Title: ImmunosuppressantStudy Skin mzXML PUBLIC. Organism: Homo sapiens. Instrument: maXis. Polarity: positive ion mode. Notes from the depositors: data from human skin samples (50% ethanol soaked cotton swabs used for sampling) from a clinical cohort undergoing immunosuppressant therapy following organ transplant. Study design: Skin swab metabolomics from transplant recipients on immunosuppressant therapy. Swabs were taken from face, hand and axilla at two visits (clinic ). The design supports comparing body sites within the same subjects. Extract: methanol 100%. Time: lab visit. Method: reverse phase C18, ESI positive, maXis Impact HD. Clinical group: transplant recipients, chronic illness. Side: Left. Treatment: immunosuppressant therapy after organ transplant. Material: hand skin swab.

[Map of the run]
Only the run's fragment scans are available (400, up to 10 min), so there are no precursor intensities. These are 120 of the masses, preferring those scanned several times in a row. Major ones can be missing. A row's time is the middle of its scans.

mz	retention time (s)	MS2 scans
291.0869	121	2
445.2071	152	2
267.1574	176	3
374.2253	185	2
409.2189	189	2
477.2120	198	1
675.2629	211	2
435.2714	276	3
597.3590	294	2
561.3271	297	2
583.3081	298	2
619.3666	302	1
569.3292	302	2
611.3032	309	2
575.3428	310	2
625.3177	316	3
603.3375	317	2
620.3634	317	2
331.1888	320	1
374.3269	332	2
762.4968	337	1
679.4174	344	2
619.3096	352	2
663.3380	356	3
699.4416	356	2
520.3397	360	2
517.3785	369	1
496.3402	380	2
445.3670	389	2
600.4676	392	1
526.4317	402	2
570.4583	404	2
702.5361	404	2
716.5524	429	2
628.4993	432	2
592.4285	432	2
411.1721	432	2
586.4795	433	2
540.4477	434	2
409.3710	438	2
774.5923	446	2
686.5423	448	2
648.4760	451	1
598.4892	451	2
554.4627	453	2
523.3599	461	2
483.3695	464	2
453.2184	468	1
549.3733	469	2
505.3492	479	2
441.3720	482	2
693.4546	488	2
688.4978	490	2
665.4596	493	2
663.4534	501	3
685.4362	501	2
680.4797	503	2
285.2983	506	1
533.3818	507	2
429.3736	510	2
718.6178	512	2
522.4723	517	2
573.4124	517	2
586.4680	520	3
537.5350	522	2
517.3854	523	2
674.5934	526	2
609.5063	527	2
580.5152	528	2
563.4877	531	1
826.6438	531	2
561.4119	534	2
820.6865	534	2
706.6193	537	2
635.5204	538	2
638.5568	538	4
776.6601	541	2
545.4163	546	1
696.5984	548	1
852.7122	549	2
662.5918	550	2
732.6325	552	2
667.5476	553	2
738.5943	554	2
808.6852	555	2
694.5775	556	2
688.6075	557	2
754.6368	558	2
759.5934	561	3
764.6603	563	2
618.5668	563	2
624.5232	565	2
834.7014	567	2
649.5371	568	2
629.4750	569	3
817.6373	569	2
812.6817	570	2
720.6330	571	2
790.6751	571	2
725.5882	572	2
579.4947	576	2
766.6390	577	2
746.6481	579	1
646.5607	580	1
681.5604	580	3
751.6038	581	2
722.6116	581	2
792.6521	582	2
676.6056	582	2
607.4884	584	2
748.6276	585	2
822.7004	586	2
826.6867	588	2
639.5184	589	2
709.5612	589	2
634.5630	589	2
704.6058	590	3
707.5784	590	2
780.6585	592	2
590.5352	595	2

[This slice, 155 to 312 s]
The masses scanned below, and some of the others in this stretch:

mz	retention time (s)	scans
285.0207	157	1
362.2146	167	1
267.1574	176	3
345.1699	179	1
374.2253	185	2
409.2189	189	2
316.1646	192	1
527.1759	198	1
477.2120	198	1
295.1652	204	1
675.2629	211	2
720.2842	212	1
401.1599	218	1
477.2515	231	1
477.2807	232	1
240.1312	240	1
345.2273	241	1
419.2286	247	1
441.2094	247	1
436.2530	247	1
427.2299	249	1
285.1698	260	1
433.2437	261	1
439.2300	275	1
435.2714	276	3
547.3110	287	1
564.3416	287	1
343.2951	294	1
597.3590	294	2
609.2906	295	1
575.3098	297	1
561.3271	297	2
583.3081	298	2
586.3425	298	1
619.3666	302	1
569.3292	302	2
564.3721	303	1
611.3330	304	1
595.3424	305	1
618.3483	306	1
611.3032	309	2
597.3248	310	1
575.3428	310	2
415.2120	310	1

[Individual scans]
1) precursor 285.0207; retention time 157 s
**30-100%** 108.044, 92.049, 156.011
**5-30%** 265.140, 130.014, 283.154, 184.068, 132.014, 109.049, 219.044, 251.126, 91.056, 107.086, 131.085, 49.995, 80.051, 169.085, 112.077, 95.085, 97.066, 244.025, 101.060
Tentatively Sulfachloropyridazine, Nc1ccc(S(=O)(=O)Nc2ccc(Cl)nn2)cc1 or a related isomer (C10H9ClN4O2S, [M+H]+). Class: Benzene and substituted derivatives.
Peak assignments:
219.044 = C10H8ClN4+ (loss of H2O2S)
156.011 = C6H6NO2S+
108.044 = C6H6NO+
92.049 = C6H6N+
Possible structures for C10H9ClN4O2S [M+H]+ (probability):
Sulfachloropyridazine, Nc1ccc(S(=O)(=O)Nc2ccc(Cl)nn2)cc1 (35%)
Sulfaclozine, Nc1ccc(S(=O)(=O)Nc2cncc(Cl)n2)cc1 (14%)
something else (51%)

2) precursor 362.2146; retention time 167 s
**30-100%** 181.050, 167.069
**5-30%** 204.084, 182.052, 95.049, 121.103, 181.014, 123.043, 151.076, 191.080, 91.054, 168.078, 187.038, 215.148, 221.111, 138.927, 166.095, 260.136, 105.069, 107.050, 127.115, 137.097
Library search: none. No confident formula. Fragments with one fitting formula: 137.097 C9H13O+, 91.054 C7H7+.

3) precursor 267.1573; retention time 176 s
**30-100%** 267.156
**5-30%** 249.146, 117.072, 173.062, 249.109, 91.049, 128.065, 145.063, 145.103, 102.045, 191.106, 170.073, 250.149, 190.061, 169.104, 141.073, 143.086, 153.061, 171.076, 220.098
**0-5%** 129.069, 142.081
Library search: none. No confident formula.

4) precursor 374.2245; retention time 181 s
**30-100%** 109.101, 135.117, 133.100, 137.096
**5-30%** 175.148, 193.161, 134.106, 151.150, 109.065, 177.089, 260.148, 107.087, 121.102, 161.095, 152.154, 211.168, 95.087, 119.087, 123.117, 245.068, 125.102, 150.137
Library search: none. No confident formula. Fragments with one fitting formula: 135.117 C10H15+, 123.117 C9H15+, 121.102 C9H13+, 119.087 C9H11+, 109.101 C8H13+.

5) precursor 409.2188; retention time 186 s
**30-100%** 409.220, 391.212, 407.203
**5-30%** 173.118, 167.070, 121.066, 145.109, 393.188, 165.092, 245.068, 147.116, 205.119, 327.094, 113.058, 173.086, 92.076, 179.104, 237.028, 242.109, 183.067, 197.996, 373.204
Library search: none. No confident formula. Fragments with one fitting formula: 173.118 C9H17O3+, 147.116 C11H15+, 121.066 C8H9O+.

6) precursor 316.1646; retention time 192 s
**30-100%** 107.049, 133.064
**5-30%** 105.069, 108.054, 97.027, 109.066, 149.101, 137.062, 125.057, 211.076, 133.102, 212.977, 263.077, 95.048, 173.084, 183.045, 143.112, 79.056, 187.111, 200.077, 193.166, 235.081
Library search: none. Candidate ion formulas, none certain: C17H22N3O3+ 0.15.

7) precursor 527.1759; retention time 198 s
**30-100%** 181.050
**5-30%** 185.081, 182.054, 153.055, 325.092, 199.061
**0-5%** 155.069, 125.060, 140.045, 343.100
Tentatively COc1cc(C(=O)OCC2OC(Oc3cc(OC)c(OC)c(OC)c3)C(O)C(O)C2O)cc(OC)c1O or a related isomer (C24H30O13, [M+H]+). Class: Tannins.
Peak assignments:
325.092 = C15H17O8+
199.061 = C9H11O5+
185.081 = C9H13O4+
181.050 = C9H9O4+
153.055 = C8H9O3+
Possible structures for C24H30O13 [M+H]+ (probability):
COc1cc(C(=O)OCC2OC(Oc3cc(OC)c(OC)c(OC)c3)C(O)C(O)C2O)cc(OC)c1O (12%)
COc1cc(OC)c(OC2OC(COC(=O)c3cc(OC)c(O)c(OC)c3)C(O)C(O)C2O)c(OC)c1 (in silico) (4%)
something else (84%)

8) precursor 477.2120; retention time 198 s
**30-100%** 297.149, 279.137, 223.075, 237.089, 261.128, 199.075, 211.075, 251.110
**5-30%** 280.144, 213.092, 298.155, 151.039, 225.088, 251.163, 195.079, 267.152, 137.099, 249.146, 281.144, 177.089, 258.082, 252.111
Ion C25H33O9+, likely [M+H]+ of C25H32O9; structure open.
Peak assignments:
297.149 = C19H21O3+
280.144 = C19H20O2+•
279.137 = C19H19O2+
261.128 = C19H17O+
251.163 = C15H23O3+
223.075 = C15H11O2+
213.092 = C14H13O2+
211.075 = C14H11O2+
199.075 = C13H11O2+
195.079 = C14H11O+
151.039 = C8H7O3+

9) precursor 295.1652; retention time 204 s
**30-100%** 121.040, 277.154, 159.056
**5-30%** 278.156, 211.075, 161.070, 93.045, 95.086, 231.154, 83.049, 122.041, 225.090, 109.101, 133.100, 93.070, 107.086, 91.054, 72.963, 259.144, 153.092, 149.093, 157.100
Ion C15H23N2O4+, likely [M+H]+ of C15H22N2O4; structure open.
Peak assignments:
277.154 = C15H21N2O3+ (loss of H2O)
259.144 = C15H19N2O2+ (loss of 2 H2O)
161.070 = C9H9N2O+
159.056 = C9H7N2O+
157.100 = C12H13+
153.092 = C9H13O2+
149.093 = C5H13N2O3+
121.040 = C6H5N2O+
109.101 = C8H13+
107.086 = C8H11+
95.086 = C7H11+
93.070 = C7H9+
93.045 = C5H5N2+
91.054 = C7H7+
83.049 = C5H7O+

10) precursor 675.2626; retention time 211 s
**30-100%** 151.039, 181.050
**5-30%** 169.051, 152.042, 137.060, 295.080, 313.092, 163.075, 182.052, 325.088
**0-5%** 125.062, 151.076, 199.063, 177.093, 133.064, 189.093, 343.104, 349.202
Tentatively COc1cc(CC(CO)C(CO)Cc2ccc(OC3OC(COC(=O)c4ccc(O)c(OC)c4)C(O)C(O)C3O)c(OC)c2)ccc1O or a related isomer (C34H42O14, [M+H]+). Class: Lignan glycosides.
Peak assignments:
313.092 = C14H17O8+
295.080 = C14H15O7+
181.050 = C9H9O4+
163.075 = C10H11O2+
151.076 = C9H11O2+
151.039 = C8H7O3+
137.060 = C8H9O2+

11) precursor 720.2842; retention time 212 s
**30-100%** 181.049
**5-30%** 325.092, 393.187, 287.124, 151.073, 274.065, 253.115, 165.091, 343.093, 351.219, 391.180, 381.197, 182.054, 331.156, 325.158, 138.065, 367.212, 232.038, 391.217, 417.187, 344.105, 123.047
Ion C35H46NO15+, likely [M+NH4]+ of C35H42O15; structure open. A better scan would help confirm this.
Peak assignments:
393.187 = C28H25O2+
391.180 = C14H31O12+
367.212 = C20H31O6+
351.219 = C20H31O5+
331.156 = C19H23O5+
325.158 = C24H21O+
325.092 = C15H17O8+
181.049 = C9H9O4+
165.091 = C10H13O2+
Possible structures for C35H42O15 [M+NH4]+ (probability):
COc1cc(CC2COC(c3ccc(OC4OC(COC(=O)c5cc(OC)c(O)c(OC)c5)C(O)C(O)C4O)c(OC)c3)C2CO)ccc1O (8%)
COc1cc(C2c3cc(O)c(OC)cc3CC(CO)C2COC2OC(COC(=O)c3cc(OC)c(O)c(OC)c3)C(O)C(O)C2O)ccc1O (7%)
something else (85%)

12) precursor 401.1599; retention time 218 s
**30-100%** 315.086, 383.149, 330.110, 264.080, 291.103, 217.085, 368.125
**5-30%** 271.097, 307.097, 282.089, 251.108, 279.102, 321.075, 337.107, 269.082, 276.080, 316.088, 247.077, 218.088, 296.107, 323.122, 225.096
Tentatively syringaresinol, COc1cc(C2OCC3C(c4cc(OC)c(O)c(OC)c4)OCC23)cc(OC)c1O or a related isomer (C22H26O8, [M+H-H2O]+).
Peak assignments:
383.149 = C22H23O6+ (loss of H2O)
368.125 = C21H20O6+•
337.107 = C20H17O5+
330.110 = C18H18O6+•
321.075 = C19H13O5+
315.086 = C17H15O6+ (loss of C5H10O)
307.097 = C19H15O4+
291.103 = C19H15O3+
282.089 = C17H14O4+•
279.102 = C18H15O3+
271.097 = C16H15O4+
269.082 = C16H13O4+
251.108 = C17H15O2+
225.096 = C8H17O7+
217.085 = C13H13O3+
Possible structures for C22H26O8 [M+H-H2O]+ (probability):
syringaresinol, COc1cc(C2OCC3C(c4cc(OC)c(O)c(OC)c4)OCC23)cc(OC)c1O (29%)
something else (71%)

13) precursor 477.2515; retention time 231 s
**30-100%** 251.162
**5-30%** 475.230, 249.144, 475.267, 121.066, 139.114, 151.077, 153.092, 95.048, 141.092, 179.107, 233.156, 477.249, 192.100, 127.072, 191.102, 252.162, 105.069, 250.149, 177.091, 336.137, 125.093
Tentative composition C26H37O8+. A better scan would help confirm this.

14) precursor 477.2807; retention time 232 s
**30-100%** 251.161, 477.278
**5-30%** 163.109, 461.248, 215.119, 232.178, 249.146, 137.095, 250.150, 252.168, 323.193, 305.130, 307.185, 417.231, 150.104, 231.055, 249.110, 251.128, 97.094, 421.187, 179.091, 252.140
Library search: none. No confident formula.

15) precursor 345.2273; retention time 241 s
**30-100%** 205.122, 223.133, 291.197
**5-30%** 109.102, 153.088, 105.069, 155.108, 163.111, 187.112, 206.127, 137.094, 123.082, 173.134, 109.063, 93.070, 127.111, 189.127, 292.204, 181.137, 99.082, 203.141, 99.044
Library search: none. No confident formula. Neutral losses: 3 H2O to 291.197. Fragments with one fitting formula: 155.108 C9H15O2+, 109.102 C8H13+, 105.069 C8H9+, 93.070 C7H9+.

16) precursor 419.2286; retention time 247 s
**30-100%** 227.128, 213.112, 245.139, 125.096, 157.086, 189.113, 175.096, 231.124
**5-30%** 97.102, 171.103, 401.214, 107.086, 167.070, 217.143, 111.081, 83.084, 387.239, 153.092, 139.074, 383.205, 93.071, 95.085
Tentative composition C20H35O9+.
Peak assignments:
383.205 = C20H31O7+ (loss of 2 H2O)
245.139 = C12H21O5+
231.124 = C11H19O5+
227.128 = C12H19O4+
217.143 = C11H21O4+
213.112 = C11H17O4+
189.113 = C9H17O4+
175.096 = C8H15O4+
167.070 = C9H11O3+
157.086 = C8H13O3+
153.092 = C9H13O2+
125.096 = C8H13O+
111.081 = C7H11O+
107.086 = C8H11+
97.102 = C7H13+
95.085 = C7H11+
93.071 = C7H9+

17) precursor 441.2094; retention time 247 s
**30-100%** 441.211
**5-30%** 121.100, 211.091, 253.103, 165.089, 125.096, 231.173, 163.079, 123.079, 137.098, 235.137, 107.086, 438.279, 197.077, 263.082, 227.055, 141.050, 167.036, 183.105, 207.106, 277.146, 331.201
Composition C20H34NaO9+; not identified further. This ion alone may not settle the call.

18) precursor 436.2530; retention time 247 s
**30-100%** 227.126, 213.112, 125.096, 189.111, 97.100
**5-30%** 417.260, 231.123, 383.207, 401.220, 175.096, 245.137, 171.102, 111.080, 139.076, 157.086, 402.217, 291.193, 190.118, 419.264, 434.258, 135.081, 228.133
Composition C20H38NO9+; not identified further.

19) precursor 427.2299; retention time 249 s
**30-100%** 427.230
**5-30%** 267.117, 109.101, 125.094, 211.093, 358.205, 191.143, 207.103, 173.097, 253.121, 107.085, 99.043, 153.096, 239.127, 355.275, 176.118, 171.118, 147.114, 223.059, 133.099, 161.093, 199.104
Tentative composition C20H36NaO8+. This ion alone may not settle the call.
Peak assignments:
427.230 = C20H36NaO8+ precursor
239.127 = C13H19O4+
223.059 = C11H11O5+
211.093 = C9H16NaO4+
207.103 = C12H15O3+
191.143 = C13H19O+
173.097 = C12H13O+
171.118 = C13H15+
161.093 = C9H14NaO+
125.094 = C6H14NaO+
109.101 = C8H13+
107.085 = C8H11+
99.043 = C5H7O2+

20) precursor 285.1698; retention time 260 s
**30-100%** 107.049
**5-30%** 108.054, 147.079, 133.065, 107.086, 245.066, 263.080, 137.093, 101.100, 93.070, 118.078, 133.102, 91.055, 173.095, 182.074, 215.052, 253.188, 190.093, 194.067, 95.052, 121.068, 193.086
Tentative composition C15H25O5+.
Peak assignments:
173.095 = C12H13O+
133.102 = C10H13+
133.065 = C9H9O+
107.086 = C8H11+
107.049 = C7H7O+
93.070 = C7H9+
91.055 = C7H7+
Possible structures for C15H24O5 [M+H]+ (probability):
3-[4-(2-propan-2-yloxyethoxymethyl)phenoxy]propane-1,2-diol, CC(C)OCCOCc1ccc(OCC(O)CO)cc1 (31%)
something else (69%)

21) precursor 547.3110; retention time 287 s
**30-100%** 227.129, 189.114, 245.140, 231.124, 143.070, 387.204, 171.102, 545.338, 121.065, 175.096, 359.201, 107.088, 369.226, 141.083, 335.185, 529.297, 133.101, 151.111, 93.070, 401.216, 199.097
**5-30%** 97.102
Tentative composition C27H47O11+. A better scan would help confirm this.

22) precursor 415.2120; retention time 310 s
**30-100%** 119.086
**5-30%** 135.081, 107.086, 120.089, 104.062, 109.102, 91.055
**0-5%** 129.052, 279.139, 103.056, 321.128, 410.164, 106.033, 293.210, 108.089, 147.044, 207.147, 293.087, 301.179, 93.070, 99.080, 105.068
Composition C24H31O6+; not identified further.
Peak assignments:
279.139 = C19H19O2+
135.081 = C9H11O+
119.086 = C9H11+
109.102 = C8H13+
107.086 = C8H11+
91.055 = C7H7+

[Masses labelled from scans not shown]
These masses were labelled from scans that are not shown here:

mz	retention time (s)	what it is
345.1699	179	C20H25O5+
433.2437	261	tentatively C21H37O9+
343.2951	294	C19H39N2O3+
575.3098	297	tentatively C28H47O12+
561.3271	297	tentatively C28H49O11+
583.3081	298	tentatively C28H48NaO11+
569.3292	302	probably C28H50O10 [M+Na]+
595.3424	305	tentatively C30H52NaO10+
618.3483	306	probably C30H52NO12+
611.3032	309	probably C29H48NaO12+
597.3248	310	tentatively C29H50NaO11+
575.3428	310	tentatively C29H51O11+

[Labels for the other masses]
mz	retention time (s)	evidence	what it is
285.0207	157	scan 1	tentatively Sulfachloropyridazine or an isomer, C10H9ClN4O2S [M+H]+, often an added standard
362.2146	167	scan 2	not assigned
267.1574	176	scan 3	not assigned
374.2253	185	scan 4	not assigned
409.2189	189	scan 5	not assigned
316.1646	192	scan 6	not assigned
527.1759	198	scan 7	tentatively COc1cc(C(=O)OCC2OC(Oc3cc(OC)c(OC)c(OC)c3)C(O)C(O)C2O)cc(OC)c1O or an isomer, C24H30O13 [M+H]+
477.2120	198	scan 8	probably C25H32O9 [M+H]+
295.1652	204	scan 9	probably C15H22N2O4 [M+H]+
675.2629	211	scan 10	tentatively COc1cc(CC(CO)C(CO)Cc2ccc(OC3OC(COC(=O)c4ccc(O)c(OC)c4)C(O)C(O)C3O)c(OC)c2)ccc1O or an isomer, C34H42O14 [M+H]+
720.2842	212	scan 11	probably C35H42O15 [M+NH4]+
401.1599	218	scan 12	tentatively syringaresinol or an isomer, C22H26O8 [M+H-H2O]+
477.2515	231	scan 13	tentatively C26H37O8+
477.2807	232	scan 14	not assigned
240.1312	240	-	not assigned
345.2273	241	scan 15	not assigned
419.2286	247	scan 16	tentatively C20H35O9+
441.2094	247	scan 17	probably C20H34NaO9+
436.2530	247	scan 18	probably C20H38NO9+
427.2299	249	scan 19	tentatively C20H36NaO8+
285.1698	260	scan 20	tentatively C15H25O5+
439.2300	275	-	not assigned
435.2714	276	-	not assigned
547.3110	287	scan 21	tentatively C27H47O11+
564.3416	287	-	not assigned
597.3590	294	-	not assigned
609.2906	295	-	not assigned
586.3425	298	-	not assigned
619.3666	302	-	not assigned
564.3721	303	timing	probably [M+NH4]+ of the molecule that gives 569.3292 (C28H50O10)
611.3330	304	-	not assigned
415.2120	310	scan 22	C24H31O6+

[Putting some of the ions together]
- At 302 s, 2 masses probably come from one molecule, C28H50O10: 569.3292 [M+Na]+ and 564.3721 [M+NH4]+.